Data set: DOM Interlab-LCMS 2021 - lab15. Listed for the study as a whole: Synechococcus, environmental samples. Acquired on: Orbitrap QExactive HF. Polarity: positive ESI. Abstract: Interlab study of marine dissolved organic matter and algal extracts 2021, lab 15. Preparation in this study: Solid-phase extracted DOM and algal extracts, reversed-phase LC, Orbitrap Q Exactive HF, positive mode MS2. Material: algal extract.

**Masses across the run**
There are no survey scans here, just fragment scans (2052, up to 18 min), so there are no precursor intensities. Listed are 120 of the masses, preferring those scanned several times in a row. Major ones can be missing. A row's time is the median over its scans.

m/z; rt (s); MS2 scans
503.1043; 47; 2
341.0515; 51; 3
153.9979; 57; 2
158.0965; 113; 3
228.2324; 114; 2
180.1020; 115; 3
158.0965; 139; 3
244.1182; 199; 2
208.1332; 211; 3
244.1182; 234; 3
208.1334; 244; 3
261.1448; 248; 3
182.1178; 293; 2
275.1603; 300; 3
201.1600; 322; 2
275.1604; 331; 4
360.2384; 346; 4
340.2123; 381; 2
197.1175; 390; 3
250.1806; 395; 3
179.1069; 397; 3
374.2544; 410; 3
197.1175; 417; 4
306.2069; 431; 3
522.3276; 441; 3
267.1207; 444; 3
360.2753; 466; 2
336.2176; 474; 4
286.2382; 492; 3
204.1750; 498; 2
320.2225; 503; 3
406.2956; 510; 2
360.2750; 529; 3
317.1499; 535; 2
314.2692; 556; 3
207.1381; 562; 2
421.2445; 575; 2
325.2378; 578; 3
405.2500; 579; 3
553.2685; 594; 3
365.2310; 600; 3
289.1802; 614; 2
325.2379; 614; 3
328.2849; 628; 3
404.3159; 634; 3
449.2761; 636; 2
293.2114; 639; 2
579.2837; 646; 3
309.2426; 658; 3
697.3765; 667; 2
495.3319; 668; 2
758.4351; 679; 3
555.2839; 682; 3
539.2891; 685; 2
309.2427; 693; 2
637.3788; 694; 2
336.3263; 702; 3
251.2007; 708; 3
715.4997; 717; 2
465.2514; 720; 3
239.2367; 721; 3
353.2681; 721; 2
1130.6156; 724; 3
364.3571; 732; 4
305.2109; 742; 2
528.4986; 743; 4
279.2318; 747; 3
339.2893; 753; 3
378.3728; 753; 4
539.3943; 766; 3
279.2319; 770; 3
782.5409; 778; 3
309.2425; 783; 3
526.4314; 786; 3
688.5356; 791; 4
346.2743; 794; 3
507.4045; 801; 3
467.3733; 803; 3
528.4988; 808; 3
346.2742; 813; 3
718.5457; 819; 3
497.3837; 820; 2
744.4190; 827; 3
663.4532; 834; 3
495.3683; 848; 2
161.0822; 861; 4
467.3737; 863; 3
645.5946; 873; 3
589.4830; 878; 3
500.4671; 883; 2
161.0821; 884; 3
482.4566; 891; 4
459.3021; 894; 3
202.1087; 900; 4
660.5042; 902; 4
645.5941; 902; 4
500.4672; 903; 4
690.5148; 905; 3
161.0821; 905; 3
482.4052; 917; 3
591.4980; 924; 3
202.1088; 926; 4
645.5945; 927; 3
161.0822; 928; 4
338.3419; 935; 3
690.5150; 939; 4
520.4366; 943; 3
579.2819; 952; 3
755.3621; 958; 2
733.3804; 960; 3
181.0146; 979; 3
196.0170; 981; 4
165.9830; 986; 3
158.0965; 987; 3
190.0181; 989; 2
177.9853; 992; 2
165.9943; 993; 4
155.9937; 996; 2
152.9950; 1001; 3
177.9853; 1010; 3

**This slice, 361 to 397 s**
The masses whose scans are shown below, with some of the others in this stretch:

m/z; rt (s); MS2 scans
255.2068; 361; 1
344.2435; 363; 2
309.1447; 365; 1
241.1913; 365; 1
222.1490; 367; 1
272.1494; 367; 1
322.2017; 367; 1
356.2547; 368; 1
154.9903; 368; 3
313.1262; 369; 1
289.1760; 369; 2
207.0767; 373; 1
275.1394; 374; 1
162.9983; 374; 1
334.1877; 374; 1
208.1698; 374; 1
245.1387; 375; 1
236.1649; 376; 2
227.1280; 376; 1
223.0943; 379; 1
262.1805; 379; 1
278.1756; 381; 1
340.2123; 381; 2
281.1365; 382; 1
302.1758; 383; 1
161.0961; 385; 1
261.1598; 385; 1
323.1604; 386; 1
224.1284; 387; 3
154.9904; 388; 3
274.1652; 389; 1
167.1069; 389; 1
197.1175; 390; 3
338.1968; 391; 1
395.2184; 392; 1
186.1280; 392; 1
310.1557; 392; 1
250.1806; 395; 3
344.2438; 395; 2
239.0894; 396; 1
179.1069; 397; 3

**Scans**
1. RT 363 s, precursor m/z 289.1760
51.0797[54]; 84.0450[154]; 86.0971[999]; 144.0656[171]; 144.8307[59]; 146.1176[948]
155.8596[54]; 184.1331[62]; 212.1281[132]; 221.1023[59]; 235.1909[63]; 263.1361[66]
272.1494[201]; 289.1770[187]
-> C13H25N2O5+; most likely C13H24N2O5 as [M+H]+. No structure assigned. Likely class: Carboxylic acids and derivatives.
Candidates for C13H24N2O5 [M+H]+, with the chance of each:
  COC(=O)C(N)CCC(=O)NC(CC(C)C)C(=O)OC (in silico) 0.13
  something else 0.87

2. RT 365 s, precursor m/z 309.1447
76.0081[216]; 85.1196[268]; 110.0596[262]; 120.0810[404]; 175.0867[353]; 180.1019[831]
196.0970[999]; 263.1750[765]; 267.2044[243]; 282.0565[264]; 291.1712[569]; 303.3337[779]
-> Best ion formula, uncertain: C15H21N2O5+. This scan alone may not settle the call.

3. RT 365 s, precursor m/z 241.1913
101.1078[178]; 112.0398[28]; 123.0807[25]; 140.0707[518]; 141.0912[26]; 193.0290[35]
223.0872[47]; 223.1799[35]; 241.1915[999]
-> Assigned ions: 140.0707 C7H10NO2+, 101.1078 C5H13N2+. Best ion formula, uncertain: C13H25N2O2+.

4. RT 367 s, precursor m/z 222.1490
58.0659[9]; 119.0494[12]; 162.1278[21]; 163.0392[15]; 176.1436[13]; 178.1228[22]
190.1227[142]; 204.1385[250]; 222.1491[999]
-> Ion formula C13H20NO2+; adduct and structure open.

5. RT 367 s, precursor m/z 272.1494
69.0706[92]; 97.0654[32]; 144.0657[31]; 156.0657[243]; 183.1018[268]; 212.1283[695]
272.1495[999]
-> Appears at about the same time as scan 1, and the two masses fit one molecule, C13H24N2O5, as [M+H]+ there and [M+H-NH3]+ here. The ion is then C13H22NO5+.

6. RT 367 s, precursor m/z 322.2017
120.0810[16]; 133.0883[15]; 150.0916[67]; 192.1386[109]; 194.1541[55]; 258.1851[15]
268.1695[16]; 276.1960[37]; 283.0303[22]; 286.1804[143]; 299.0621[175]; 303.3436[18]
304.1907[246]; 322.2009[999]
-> Fragments: 304.1907 C18H26NO3+, 286.1804 C18H24NO2+, 192.1386 C12H18NO+. Ion formula C18H28NO4+; adduct and structure open.

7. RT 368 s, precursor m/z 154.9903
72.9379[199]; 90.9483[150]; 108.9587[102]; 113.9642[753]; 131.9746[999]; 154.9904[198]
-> Reads as inorganic or metal-containing ion.

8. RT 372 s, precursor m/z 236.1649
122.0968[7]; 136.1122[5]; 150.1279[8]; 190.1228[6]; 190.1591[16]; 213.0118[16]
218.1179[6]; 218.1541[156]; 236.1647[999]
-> C14H22NO2+; most likely C14H21NO2 as [M+H]+. No structure assigned.

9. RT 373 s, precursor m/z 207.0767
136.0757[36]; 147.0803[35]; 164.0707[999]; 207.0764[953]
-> Ranked ion formulas (unconfirmed): C10H11N2O3+, score 0.70. The first would be C10H10N2O3 as [M+H]+. Neutral losses: HNCO to 164.0707.

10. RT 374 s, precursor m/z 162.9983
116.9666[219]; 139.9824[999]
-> Reads as inorganic or metal-containing ion.

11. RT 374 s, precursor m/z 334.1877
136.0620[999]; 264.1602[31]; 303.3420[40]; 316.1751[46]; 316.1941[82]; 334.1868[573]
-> Ranked ion formulas (unconfirmed): C16H24N5O3+, score 0.81. The first would be C16H23N5O3 as [M+H]+. Fragments with one fitting formula: 136.0620 C5H6N5+.

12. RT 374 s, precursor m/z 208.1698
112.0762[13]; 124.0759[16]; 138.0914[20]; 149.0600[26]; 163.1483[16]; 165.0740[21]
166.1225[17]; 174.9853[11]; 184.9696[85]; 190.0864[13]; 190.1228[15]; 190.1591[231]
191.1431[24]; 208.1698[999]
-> C13H22NO+; most likely C13H21NO as [M+H]+. No structure assigned.

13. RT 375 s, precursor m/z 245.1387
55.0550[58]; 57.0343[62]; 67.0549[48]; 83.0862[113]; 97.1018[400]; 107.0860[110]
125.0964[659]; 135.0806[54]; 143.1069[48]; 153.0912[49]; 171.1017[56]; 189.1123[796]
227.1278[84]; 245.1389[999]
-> Assigned ions: 189.1123 C9H17O4+, 125.0964 C8H13O+, 97.1018 C7H13+, 83.0862 C6H11+. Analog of Diethyl 2-methyl-3-oxosuccinate (CCOC(=O)C(=O)C(C)C(=O)OCC); mass difference +42.0470, +C3H6. 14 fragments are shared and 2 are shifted. That gives C12H20O5 ([M+H]+). The scaffold is a hypothesis.

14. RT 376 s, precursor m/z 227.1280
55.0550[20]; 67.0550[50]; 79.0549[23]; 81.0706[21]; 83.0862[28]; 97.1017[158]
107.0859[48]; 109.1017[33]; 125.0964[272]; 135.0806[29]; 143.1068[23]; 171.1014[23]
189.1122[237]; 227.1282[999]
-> Ion formula C12H19O4+; adduct and structure open.

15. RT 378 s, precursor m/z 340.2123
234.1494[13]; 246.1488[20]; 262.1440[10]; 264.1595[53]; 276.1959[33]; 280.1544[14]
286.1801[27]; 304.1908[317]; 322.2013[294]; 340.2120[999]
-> Peaks explained: 322.2013 C18H28NO4+, 304.1908 C18H26NO3+, 276.1959 C17H26NO2+, 264.1595 C15H22NO3+. C18H30NO5+; most likely C18H29NO5 as [M+H]+. No structure assigned.

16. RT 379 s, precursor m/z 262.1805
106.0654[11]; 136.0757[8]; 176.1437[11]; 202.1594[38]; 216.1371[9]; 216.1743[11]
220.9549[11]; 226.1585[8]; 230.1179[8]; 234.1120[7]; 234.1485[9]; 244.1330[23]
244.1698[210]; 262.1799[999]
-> C16H24NO2+; most likely C16H23NO2 as [M+H]+. No structure assigned.

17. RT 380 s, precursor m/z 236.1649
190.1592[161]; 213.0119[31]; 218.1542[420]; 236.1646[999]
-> Assigned ions: 218.1542 C14H20NO+, 190.1592 C13H20N+. C14H22NO2+; most likely C14H21NO2 as [M+H]+. No structure assigned. Likely class: Pyridines and derivatives.

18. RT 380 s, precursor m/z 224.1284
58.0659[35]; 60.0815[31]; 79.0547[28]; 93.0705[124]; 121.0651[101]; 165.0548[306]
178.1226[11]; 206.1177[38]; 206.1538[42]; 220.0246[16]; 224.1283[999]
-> Fragments: 165.0548 C9H9O3+, 121.0651 C8H9O+, 93.0705 C7H9+. Ion formula C12H18NO3+; adduct and structure open.

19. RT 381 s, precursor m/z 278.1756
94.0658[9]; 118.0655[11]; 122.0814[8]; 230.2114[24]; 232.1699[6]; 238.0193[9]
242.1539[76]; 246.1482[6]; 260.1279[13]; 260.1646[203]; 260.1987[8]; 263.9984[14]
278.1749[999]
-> Assigned product ions: 260.1646 C16H22NO2+, 242.1539 C16H20NO+, 118.0655 C8H8N+, 94.0658 C6H8N+. C16H24NO3+; most likely C16H23NO3 as [M+H]+. No structure assigned.
Candidates for C16H23NO3 [M+H]+, with the chance of each:
  10-anilino-10-oxodecanoic acid, O=C(O)CCCCCCCCC(=O)Nc1ccccc1 0.15
  something else 0.85

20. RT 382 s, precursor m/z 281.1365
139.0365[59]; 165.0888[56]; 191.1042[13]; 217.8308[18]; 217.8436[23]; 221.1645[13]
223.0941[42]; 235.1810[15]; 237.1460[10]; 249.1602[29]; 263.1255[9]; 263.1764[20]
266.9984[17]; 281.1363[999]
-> Unknown.

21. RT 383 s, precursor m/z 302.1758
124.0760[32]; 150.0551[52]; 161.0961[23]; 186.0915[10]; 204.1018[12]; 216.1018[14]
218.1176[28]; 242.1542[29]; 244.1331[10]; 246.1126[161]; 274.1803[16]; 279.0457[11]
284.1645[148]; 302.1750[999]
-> Assigned ions: 284.1645 C18H22NO2+, 246.1126 C14H16NO3+, 242.1542 C16H20NO+, 218.1176 C13H16NO2+, 150.0551 C8H8NO2+, 124.0760 C7H10NO+. C18H24NO3+; most likely C18H23NO3 as [M+H]+. No structure assigned.

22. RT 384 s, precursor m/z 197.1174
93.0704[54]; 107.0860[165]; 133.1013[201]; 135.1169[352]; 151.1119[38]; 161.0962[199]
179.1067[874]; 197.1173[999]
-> Assigned product ions: 179.1067 C11H15O2+, 161.0962 C11H13O+, 135.1169 C10H15+, 133.1013 C10H13+. Putatively Loliolide (C11H16O3, [M+H]+): CC1(C)CC(O)CC2(C)OC(=O)C=C12

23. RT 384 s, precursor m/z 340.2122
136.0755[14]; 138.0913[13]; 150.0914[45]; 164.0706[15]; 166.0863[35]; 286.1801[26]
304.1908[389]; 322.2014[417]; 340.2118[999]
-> Peaks explained: 322.2014 C18H28NO4+, 304.1908 C18H26NO3+, 286.1801 C18H24NO2+, 166.0863 C9H12NO2+, 150.0914 C9H12NO+. C18H30NO5+; most likely C18H29NO5 as [M+H]+. No structure assigned.

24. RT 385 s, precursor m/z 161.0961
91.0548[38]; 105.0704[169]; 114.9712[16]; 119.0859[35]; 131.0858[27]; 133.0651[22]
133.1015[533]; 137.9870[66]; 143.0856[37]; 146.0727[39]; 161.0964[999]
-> Elutes with scan 22, and together they fit one molecule, C11H16O3, as [M+H]+ there and [M+H-2H2O]+ here. The ion is then C11H13O+.

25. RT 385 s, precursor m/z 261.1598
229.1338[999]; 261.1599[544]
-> C15H21N2O2+; most likely C15H20N2O2 as [M+H]+. No structure assigned.

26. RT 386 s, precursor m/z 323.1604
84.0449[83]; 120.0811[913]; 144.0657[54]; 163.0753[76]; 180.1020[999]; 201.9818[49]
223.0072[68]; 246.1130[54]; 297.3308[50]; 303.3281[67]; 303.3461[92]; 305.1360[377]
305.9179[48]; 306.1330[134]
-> C16H23N2O5+; most likely C16H22N2O5 as [M+H]+. No structure assigned.
Candidates for C16H22N2O5 [M+H]+, with the chance of each:
  COC(=O)C(N)CCC(=O)NC(Cc1ccccc1)C(=O)OC (in silico) 0.19
  something else 0.81

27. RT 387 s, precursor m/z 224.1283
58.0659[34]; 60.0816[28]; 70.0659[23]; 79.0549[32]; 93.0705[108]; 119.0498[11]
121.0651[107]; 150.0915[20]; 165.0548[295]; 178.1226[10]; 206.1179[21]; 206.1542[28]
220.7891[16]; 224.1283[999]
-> Ion formula C12H18NO3+; adduct and structure open.

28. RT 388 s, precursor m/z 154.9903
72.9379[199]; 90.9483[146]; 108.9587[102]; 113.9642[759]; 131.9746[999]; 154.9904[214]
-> Reads as inorganic or metal-containing ion.

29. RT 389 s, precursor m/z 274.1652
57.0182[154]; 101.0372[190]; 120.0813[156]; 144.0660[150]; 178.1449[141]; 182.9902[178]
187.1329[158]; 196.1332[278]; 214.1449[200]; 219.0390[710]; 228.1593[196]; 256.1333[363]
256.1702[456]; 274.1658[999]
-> Neutral losses: CH2O2 to 228.1593, C2H4O2 to 214.1449. Fragments with one fitting formula: 144.0660 C6H10NO3+.

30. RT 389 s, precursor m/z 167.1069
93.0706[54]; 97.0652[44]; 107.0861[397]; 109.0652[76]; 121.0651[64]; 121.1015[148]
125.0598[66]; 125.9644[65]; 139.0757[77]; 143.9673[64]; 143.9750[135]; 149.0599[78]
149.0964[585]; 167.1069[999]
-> Ion formula C10H15O2+; adduct and structure open.

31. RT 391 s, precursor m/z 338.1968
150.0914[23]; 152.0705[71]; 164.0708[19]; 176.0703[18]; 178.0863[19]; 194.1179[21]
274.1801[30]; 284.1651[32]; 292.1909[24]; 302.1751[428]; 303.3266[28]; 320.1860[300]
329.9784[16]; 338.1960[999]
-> C18H28NO5+; most likely C18H27NO5 as [M+H]+. No structure assigned.

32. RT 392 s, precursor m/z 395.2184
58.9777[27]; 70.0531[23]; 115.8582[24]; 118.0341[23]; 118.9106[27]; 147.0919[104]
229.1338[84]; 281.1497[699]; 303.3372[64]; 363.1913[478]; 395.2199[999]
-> Ranked ion formulas (unconfirmed): C20H31N2O6+, score 0.14. Fragments with one fitting formula: 147.0919 C9H11N2+.

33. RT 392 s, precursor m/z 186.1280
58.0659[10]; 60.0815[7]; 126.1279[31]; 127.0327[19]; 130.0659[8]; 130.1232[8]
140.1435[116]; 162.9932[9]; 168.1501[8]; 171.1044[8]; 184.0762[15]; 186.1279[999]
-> Fragments with one fitting formula: 130.0659 C9H8N+, 60.0815 C3H10N+, 58.0659 C3H8N+.

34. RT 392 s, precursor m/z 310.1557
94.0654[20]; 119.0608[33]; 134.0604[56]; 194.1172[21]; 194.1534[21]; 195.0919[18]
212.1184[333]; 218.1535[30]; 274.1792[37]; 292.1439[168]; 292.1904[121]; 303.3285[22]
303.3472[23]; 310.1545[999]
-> Assigned ions: 212.1184 C13H14N3+, 194.1172 C11H16NO2+, 134.0604 C8H8NO+, 119.0608 C7H7N2+. C18H20N3O2+; most likely C18H19N3O2 as [M+H]+. No structure assigned. Likely class: Benzene and substituted derivatives.
Candidates for C18H19N3O2 [M+H]+, with the chance of each:
  CC(=O)CCC(=O)NC(=Nc1ccccc1)Nc1ccccc1 (in silico) 0.16
  something else 0.84

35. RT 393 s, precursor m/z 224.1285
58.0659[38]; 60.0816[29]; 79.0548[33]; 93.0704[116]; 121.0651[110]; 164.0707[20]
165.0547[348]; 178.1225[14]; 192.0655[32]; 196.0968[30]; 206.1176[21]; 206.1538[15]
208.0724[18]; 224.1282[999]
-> Ion formula C12H18NO3+; adduct and structure open.

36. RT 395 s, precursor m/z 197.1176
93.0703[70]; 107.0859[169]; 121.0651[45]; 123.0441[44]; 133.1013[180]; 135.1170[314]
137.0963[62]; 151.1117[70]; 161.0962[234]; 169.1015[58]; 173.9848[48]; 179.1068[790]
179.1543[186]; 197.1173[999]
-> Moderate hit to Loliolide, CC1(C)CC(O)CC2(C)OC(=O)C=C12; C11H16O3 as [M+H]+. The formula is firmer than the structure.

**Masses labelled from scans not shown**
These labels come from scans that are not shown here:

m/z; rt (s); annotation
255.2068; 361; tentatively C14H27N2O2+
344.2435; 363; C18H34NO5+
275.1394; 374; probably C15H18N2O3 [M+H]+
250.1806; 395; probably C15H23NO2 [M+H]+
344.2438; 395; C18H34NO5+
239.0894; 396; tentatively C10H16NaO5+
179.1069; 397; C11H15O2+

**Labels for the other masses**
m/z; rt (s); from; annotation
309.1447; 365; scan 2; tentatively C15H21N2O5+
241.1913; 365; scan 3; tentatively C13H25N2O2+
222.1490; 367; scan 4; C13H20NO2+
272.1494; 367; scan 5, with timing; probably [M+H-NH3]+ of the molecule that gives 289.1760 (C13H24N2O5)
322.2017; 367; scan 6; C18H28NO4+
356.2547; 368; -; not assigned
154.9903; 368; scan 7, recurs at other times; probably an inorganic or metal-containing ion (perhaps background, or a peak's tail)
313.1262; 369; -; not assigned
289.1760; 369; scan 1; probably C13H24N2O5 [M+H]+
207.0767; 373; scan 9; not assigned
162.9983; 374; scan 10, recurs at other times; probably an inorganic or metal-containing ion (perhaps background, or a peak's tail)
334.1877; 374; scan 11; not assigned
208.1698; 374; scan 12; probably C13H21NO [M+H]+
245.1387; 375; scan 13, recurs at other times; probably C12H20O5 [M+H]+ (perhaps background, or a peak's tail)
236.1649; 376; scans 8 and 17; probably C14H21NO2 [M+H]+
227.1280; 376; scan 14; C12H19O4+
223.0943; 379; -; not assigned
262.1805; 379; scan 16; probably C16H23NO2 [M+H]+
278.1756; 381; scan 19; probably C16H23NO3 [M+H]+
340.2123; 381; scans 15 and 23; probably C18H29NO5 [M+H]+
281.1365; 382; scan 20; not assigned
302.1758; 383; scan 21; probably C18H23NO3 [M+H]+
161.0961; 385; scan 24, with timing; probably [M+H-2H2O]+ of the molecule that gives 197.1175 (putatively Loliolide)
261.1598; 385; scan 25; probably C15H20N2O2 [M+H]+
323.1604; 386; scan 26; probably C16H22N2O5 [M+H]+
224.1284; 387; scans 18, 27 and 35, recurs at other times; C12H18NO3+ (perhaps background, or a peak's tail)
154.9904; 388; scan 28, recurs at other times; probably an inorganic or metal-containing ion (perhaps background, or a peak's tail)
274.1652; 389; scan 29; not assigned
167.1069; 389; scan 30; C10H15O2+
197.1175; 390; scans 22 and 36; putatively Loliolide, C11H16O3 [M+H]+
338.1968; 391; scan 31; probably C18H27NO5 [M+H]+
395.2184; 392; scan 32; not assigned
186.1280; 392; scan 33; not assigned
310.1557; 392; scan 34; probably C18H19N3O2 [M+H]+

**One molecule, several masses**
- At 369 s, 2 masses probably come from one molecule, C13H24N2O5: 289.1760 [M+H]+ and 272.1494 [M+H-NH3]+.
- At 390 s, 2 masses probably come from one molecule, putatively Loliolide (C11H16O3): 197.1175 [M+H]+ and 161.0961 [M+H-2H2O]+.